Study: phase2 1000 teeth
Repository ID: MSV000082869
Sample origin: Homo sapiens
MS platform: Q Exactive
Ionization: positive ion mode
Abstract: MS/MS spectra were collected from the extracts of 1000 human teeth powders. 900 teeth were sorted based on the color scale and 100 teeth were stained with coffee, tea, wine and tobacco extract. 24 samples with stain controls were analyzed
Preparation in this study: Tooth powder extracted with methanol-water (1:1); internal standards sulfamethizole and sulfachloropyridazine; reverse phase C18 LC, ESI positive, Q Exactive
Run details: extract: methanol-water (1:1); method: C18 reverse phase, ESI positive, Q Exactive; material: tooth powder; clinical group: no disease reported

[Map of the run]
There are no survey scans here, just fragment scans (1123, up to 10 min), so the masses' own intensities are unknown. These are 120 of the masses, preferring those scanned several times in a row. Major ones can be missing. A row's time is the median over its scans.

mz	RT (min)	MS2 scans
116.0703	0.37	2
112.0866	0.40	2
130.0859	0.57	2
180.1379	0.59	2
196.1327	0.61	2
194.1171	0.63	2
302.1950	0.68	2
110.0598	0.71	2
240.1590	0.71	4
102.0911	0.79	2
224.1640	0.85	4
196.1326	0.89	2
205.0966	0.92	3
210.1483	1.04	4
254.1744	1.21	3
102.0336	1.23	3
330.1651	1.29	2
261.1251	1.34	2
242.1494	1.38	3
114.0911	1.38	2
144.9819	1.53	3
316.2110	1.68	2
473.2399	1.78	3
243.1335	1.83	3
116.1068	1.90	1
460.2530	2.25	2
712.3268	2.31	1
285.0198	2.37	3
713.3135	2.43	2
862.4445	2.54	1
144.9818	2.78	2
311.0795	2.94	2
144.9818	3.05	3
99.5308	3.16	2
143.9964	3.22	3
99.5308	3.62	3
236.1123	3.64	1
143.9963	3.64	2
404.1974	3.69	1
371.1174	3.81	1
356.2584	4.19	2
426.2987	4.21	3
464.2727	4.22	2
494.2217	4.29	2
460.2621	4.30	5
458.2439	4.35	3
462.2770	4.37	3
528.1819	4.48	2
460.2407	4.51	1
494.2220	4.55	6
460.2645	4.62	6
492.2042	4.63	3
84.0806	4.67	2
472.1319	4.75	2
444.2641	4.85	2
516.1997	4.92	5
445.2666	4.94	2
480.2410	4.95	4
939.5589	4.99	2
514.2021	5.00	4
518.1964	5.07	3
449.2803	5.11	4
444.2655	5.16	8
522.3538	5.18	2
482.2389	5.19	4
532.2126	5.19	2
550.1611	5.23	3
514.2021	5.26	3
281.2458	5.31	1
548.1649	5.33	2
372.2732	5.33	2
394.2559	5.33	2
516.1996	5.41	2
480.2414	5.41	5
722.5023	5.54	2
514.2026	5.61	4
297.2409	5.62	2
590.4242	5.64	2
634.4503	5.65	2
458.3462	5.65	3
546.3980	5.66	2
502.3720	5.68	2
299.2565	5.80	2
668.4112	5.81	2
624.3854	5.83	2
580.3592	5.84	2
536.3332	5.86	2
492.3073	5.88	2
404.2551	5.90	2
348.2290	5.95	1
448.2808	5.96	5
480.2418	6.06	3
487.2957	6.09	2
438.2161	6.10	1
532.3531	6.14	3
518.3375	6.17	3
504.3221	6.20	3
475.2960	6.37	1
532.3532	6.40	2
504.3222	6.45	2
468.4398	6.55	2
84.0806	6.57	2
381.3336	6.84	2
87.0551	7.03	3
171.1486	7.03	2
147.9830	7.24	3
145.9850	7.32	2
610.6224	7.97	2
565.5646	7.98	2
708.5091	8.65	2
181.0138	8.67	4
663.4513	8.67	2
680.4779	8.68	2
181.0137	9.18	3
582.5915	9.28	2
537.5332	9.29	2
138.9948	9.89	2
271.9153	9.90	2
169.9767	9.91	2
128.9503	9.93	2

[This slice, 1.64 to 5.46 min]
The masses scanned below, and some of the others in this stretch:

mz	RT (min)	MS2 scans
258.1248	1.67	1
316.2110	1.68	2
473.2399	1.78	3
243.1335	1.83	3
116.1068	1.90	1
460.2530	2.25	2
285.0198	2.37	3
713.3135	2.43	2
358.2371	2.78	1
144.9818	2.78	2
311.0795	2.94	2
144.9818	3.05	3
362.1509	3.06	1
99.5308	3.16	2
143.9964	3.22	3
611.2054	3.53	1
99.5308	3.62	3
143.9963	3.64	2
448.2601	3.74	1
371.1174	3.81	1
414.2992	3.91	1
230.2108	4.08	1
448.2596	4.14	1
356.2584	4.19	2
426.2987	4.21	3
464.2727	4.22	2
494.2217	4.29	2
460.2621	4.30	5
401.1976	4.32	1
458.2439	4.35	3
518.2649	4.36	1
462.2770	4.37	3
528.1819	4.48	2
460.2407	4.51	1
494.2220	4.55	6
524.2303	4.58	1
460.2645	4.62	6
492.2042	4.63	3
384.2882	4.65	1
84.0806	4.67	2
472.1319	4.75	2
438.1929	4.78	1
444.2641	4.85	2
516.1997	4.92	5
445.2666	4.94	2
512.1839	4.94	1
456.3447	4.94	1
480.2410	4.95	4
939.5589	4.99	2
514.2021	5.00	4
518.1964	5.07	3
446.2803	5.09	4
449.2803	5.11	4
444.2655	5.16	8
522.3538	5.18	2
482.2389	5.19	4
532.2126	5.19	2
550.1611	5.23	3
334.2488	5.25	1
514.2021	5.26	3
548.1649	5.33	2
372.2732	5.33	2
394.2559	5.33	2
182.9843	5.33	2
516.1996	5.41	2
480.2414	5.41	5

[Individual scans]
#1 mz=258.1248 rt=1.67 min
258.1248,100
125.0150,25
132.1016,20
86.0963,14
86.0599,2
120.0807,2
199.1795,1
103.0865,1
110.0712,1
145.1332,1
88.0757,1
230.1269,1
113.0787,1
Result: Formula candidates: C13H21ClNO2+ 0.58. If right, neutral C13H20ClNO2, [M+H]+. If C13H21ClNO2+: assigned product ions: 132.1016 C6H14NO2+, 125.0150 C7H6Cl+, 120.0807 C8H10N+, 86.0963 C5H12N+, 86.0599 C4H8NO+.

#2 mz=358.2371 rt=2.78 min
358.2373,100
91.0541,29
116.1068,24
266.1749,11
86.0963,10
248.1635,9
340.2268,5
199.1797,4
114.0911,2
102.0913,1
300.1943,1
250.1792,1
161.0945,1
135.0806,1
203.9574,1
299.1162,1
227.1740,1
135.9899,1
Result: The ion is C22H32NO3+. (p = 0.99).
Assigned peaks: 86.0963 C5H12N+; 91.0541 C7H7+; 102.0913 C5H12NO+; 114.0911 C6H12NO+; 116.1068 C6H14NO+; 248.1635 C15H22NO2+ (C7H10O lost); 266.1749 C15H24NO3+ (C7H8 lost); 300.1943 C19H26NO2+ (C3H6O lost); 340.2268 C22H30NO2+ (H2O lost); 358.2373 C22H32NO3+ (precursor)

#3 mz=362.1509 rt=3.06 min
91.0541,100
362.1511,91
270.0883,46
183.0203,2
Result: Best ion formula, uncertain: C20H25ClNO3+. (p = 0.50).
Structure candidates for C20H24ClNO3 [M+H]+, most likely first: CC(C)N(Cc1ccccc1)C(C)COc1ccc(C(=O)O)cc1Cl, p=0.27; COc1cc(CNCC2CCCO2)cc(Cl)c1OCc1ccccc1, p=0.06; other, p=0.67
Assigned peaks: 91.0541 C7H7+; 270.0883 C13H17ClNO3+ (C7H8 lost); 362.1511 C20H25ClNO3+ (precursor)

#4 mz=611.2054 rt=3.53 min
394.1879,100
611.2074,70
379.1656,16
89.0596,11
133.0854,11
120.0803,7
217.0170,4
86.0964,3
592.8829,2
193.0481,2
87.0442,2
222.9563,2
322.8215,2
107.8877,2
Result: Formula candidates: C27H35N2O14+ 0.24; C19H39N4O16S+ 0.17. Fragments with one fitting formula: 120.0803 C8H10N+, 89.0596 C4H9O2+.

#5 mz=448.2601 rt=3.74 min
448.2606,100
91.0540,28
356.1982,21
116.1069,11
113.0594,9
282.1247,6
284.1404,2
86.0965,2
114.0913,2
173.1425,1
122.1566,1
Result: Formula candidates: C25H39NO4P+ 0.74. If right, neutral C25H38NO4P, [M+H]+. If C25H39NO4P+: fragment formulas: 356.1982 C18H31NO4P+, 284.1404 C14H23NO3P+, 282.1247 C14H21NO3P+, 116.1069 C6H14NO+, 114.0913 C6H12NO+, 91.0540 C7H7+, 86.0965 C5H12N+.

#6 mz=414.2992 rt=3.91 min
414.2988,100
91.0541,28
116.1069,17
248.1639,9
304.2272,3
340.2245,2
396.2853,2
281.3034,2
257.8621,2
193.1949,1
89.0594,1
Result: The ion is C26H40NO3+. (p = 1.00).
Assigned peaks: 91.0541 C7H7+; 116.1069 C6H14NO+; 193.1949 C14H25+; 248.1639 C15H22NO2+ (C11H18O lost); 304.2272 C19H30NO2+ (C7H10O lost); 340.2245 C22H30NO2+ (C4H10O lost); 414.2988 C26H40NO3+ (precursor)

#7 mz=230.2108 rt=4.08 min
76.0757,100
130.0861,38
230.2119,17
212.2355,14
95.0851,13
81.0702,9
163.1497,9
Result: Likely formula C13H27NO2 ([M+H]+, ion C13H28NO2+). (p = 0.94).
Structure candidates for C13H27NO2 [M+H]+, most likely first: N-(2-hydroxypropyl)decanamide, CCCCCCCCCC(=O)NCC(C)O, p=0.42; other, p=0.58
Assigned peaks: 76.0757 C3H10NO+ (C10H18O lost); 81.0702 C6H9+; 95.0851 C7H11+; 130.0861 C6H12NO2+ (C7H16 lost); 230.2119 C13H28NO2+ (precursor)

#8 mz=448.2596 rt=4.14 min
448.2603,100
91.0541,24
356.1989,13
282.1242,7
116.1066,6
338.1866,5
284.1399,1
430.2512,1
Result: C25H39NO4P+ fits the precursor's mass; [M+H]+ of C25H38NO4P. Structure not assigned.
Assigned peaks: 91.0541 C7H7+; 116.1066 C6H14NO+; 282.1242 C14H21NO3P+ (C11H18O lost); 338.1866 C18H29NO3P+ (C7H10O lost); 356.1989 C18H31NO4P+ (C7H8 lost); 448.2603 C25H39NO4P+ (precursor)

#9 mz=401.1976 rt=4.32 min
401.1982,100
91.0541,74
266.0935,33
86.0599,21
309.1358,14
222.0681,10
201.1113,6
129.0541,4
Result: Fragments with one fitting formula: 91.0541 C7H7+, 86.0599 C4H8NO+. Possible markers: 91.0541 (benzyl or tropylium).

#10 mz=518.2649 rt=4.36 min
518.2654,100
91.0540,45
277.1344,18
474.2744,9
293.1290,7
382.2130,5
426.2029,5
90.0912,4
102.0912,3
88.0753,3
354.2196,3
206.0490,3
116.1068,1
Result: Formula candidates: C28H41NO6P+ 0.24. Losses from the precursor: CO2 to 474.2744. Fragments with one fitting formula: 102.0912 C5H12NO+, 91.0540 C7H7+, 90.0912 C4H12NO+, 88.0753 C4H10NO+. Possible markers: 91.0540 (benzyl or tropylium).

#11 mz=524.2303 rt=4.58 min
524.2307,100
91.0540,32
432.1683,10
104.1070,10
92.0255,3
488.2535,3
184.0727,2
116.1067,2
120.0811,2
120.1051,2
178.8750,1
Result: Fragments with one fitting formula: 120.0811 C8H10N+, 116.1067 C6H14NO+, 104.1070 C5H14NO+, 91.0540 C7H7+. Possible markers: 104.1070 (choline), 91.0540 (benzyl or tropylium).

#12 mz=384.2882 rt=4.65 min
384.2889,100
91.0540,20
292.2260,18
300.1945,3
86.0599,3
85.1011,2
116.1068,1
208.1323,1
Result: The ion is C25H38NO2+. (p = 1.00).
Assigned peaks: 85.1011 C6H13+; 86.0599 C4H8NO+; 91.0540 C7H7+; 116.1068 C6H14NO+; 292.2260 C18H30NO2+ (C7H8 lost); 300.1945 C19H26NO2+ (C6H12 lost); 384.2889 C25H38NO2+ (precursor)

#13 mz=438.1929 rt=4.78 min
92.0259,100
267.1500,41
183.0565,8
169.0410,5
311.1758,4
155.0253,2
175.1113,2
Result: Formula candidates: C25H29ClN3O2+ 0.83. If right, neutral C25H28ClN3O2, [M+H]+. If C25H29ClN3O2+: fragments: 311.1758 C19H23N2O2+, 267.1500 C16H24ClO+, 183.0565 C10H12ClO+, 169.0410 C9H10ClO+, 92.0259 C3H7ClN+.

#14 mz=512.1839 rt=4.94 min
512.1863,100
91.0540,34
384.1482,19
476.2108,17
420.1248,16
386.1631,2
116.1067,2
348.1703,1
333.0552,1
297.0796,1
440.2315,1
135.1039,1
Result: Fragments with one fitting formula: 116.1067 C6H14NO+, 91.0540 C7H7+. Possible markers: 91.0540 (benzyl or tropylium).

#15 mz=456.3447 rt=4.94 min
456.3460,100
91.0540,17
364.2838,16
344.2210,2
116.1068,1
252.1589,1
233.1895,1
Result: Likely formula C29H46NO3 ([M]+, ion C29H46NO3+). (p = 0.92).
Structure candidates for C29H46NO3 [M]+, most likely first: CC(C)(C)CC(C)(C)c1ccc(OCCOCCOCC[N+](C)(C)Cc2ccccc2)cc1 (in silico), p=0.21; other, p=0.79
Assigned peaks: 91.0540 C7H7+; 116.1068 C6H14NO+; 252.1589 C14H22NO3+; 344.2210 C21H30NO3+ (C8H16 lost); 364.2838 C22H38NO3+ (C7H8 lost); 456.3460 C29H46NO3+ (precursor)

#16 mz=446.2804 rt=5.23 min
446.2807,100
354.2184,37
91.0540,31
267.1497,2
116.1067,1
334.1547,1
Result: [M]+ of C27H41ClNO2; best candidate, uncertain: Strepthonium A, CC(C)(C)CC(C)(C)c1ccc(OCCOCC[N+](C)(C)Cc2ccccc2)c(Cl)c1. (p = 0.65).
Structure candidates for C27H41ClNO2 [M]+, most likely first: Strepthonium A, CC(C)(C)CC(C)(C)c1ccc(OCCOCC[N+](C)(C)Cc2ccccc2)c(Cl)c1, p=0.65; other, p=0.35
Assigned peaks: 91.0540 C7H7+; 267.1497 C16H24ClO+ (C11H17NO lost); 354.2184 C20H33ClNO2+ (C7H8 lost); 446.2807 C27H41ClNO2+ (precursor)

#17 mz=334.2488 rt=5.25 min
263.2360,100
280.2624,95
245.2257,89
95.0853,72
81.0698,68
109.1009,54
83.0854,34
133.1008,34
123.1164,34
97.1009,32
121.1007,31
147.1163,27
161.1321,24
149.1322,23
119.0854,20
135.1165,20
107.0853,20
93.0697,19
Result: Fragments with one fitting formula: 161.1321 C12H17+, 149.1322 C11H17+, 147.1163 C11H15+, 135.1165 C10H15+, 133.1008 C10H13+, 123.1164 C9H15+, 121.1007 C9H13+, 119.0854 C9H11+, 109.1009 C8H13+, 107.0853 C8H11+, 97.1009 C7H13+, 95.0853 C7H11+, 93.0697 C7H9+, 83.0854 C6H11+, 81.0698 C6H9+.

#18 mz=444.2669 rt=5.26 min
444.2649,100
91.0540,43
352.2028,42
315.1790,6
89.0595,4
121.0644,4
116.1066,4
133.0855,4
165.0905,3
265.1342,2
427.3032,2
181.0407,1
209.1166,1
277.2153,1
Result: Fragments with one fitting formula: 91.0540 C7H7+, 89.0595 C4H9O2+. Possible markers: 91.0540 (benzyl or tropylium).

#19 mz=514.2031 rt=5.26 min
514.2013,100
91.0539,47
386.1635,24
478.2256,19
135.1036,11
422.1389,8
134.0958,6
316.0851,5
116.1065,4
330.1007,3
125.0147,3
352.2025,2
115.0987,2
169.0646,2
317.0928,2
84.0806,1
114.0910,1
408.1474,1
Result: Best ion formula, uncertain: C25H33NNaO9+. This ion alone may not settle the call. (p = 0.88).
Assigned peaks: 91.0539 C7H7+; 116.1065 C6H14NO+; 134.0958 C9H12N+; 135.1036 C9H13N+•; 422.1389 C18H25NNaO9+ (C7H8 lost); 514.2013 C25H33NNaO9+ (precursor)

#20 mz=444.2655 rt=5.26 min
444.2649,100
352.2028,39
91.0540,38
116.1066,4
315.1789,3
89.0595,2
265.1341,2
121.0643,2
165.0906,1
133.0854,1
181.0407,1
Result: Formula candidates: C26H39NO3P+ 0.09. Fragments with one fitting formula: 91.0540 C7H7+. Possible markers: 91.0540 (benzyl or tropylium).

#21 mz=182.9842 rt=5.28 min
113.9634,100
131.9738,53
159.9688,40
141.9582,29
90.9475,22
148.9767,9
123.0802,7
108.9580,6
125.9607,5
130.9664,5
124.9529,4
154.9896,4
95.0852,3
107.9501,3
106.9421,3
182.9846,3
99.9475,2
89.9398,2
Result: Likely inorganic or metal-containing ion. (p = 0.80)

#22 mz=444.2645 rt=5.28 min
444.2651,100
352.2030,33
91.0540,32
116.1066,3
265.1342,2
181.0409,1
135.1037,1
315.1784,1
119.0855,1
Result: Formula candidates: C26H39NO3P+ 0.25. Fragments with one fitting formula: 91.0540 C7H7+. Possible markers: 91.0540 (benzyl or tropylium).

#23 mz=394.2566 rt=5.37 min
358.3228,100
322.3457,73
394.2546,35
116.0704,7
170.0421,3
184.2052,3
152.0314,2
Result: Best ion formula, uncertain: C22H36NO5+. A better scan would help confirm this. Some main peaks are unassigned, so the spectrum may be mixed.

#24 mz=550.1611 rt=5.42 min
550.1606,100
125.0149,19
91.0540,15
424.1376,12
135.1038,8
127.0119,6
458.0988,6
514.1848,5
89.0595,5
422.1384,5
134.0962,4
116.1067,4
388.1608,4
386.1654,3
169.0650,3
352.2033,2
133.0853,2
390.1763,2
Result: Losses from the precursor: HCl to 514.1848. Fragments with one fitting formula: 134.0962 C9H12N+, 116.1067 C6H14NO+, 91.0540 C7H7+, 89.0595 C4H9O2+. Possible markers: 91.0540 (benzyl or tropylium), 89.0595 (polyethylene glycol unit).

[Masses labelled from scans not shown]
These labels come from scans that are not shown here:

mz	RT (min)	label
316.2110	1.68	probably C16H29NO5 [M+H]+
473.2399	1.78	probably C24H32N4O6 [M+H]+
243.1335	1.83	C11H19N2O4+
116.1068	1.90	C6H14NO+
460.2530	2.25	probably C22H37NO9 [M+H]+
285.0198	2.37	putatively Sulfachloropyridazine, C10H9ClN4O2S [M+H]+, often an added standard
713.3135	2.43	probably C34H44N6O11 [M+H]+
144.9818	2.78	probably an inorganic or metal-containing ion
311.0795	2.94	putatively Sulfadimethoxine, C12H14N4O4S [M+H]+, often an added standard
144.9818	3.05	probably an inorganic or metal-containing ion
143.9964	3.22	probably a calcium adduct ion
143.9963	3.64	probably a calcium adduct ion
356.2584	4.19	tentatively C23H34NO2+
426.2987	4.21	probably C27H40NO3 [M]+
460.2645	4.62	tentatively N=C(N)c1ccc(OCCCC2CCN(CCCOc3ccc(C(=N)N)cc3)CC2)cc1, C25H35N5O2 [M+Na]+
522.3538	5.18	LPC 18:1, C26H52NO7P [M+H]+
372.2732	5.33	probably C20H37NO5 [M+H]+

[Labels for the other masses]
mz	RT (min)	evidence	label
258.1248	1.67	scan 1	unknown
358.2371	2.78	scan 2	C22H32NO3+
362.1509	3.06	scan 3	tentatively C20H25ClNO3+
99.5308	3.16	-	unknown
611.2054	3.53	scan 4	unknown
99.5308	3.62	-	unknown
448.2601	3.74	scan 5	unknown
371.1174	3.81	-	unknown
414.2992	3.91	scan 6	C26H40NO3+
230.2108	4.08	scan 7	probably C13H27NO2 [M+H]+
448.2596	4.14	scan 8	probably C25H38NO4P [M+H]+
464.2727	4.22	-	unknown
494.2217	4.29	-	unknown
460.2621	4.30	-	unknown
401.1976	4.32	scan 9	unknown
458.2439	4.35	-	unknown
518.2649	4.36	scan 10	unknown
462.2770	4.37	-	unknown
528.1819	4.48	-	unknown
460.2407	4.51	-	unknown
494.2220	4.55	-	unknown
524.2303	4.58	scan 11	unknown
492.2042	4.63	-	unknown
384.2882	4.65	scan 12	C25H38NO2+
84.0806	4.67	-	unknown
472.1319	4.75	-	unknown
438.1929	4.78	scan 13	unknown
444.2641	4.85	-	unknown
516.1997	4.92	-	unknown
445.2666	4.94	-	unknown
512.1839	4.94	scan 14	unknown
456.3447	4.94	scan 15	probably C29H46NO3 [M]+
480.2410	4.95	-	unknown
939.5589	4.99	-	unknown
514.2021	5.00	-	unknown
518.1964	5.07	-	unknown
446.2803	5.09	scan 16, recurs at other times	tentatively Strepthonium A, C27H41ClNO2 [M]+ (perhaps background, or a peak's tail)
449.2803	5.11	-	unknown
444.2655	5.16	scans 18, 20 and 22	unknown
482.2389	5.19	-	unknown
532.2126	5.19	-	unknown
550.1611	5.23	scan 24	unknown
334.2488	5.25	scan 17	unknown
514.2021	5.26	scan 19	tentatively C25H33NNaO9+
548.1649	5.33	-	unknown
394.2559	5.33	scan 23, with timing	tentatively C22H36NO5+ (the spectrum may be mixed), though it may just be [M+Na]+ of the molecule that gives 372.2732 (C20H37NO5)
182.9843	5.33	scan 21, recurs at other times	probably an inorganic or metal-containing ion (perhaps background, or a peak's tail)
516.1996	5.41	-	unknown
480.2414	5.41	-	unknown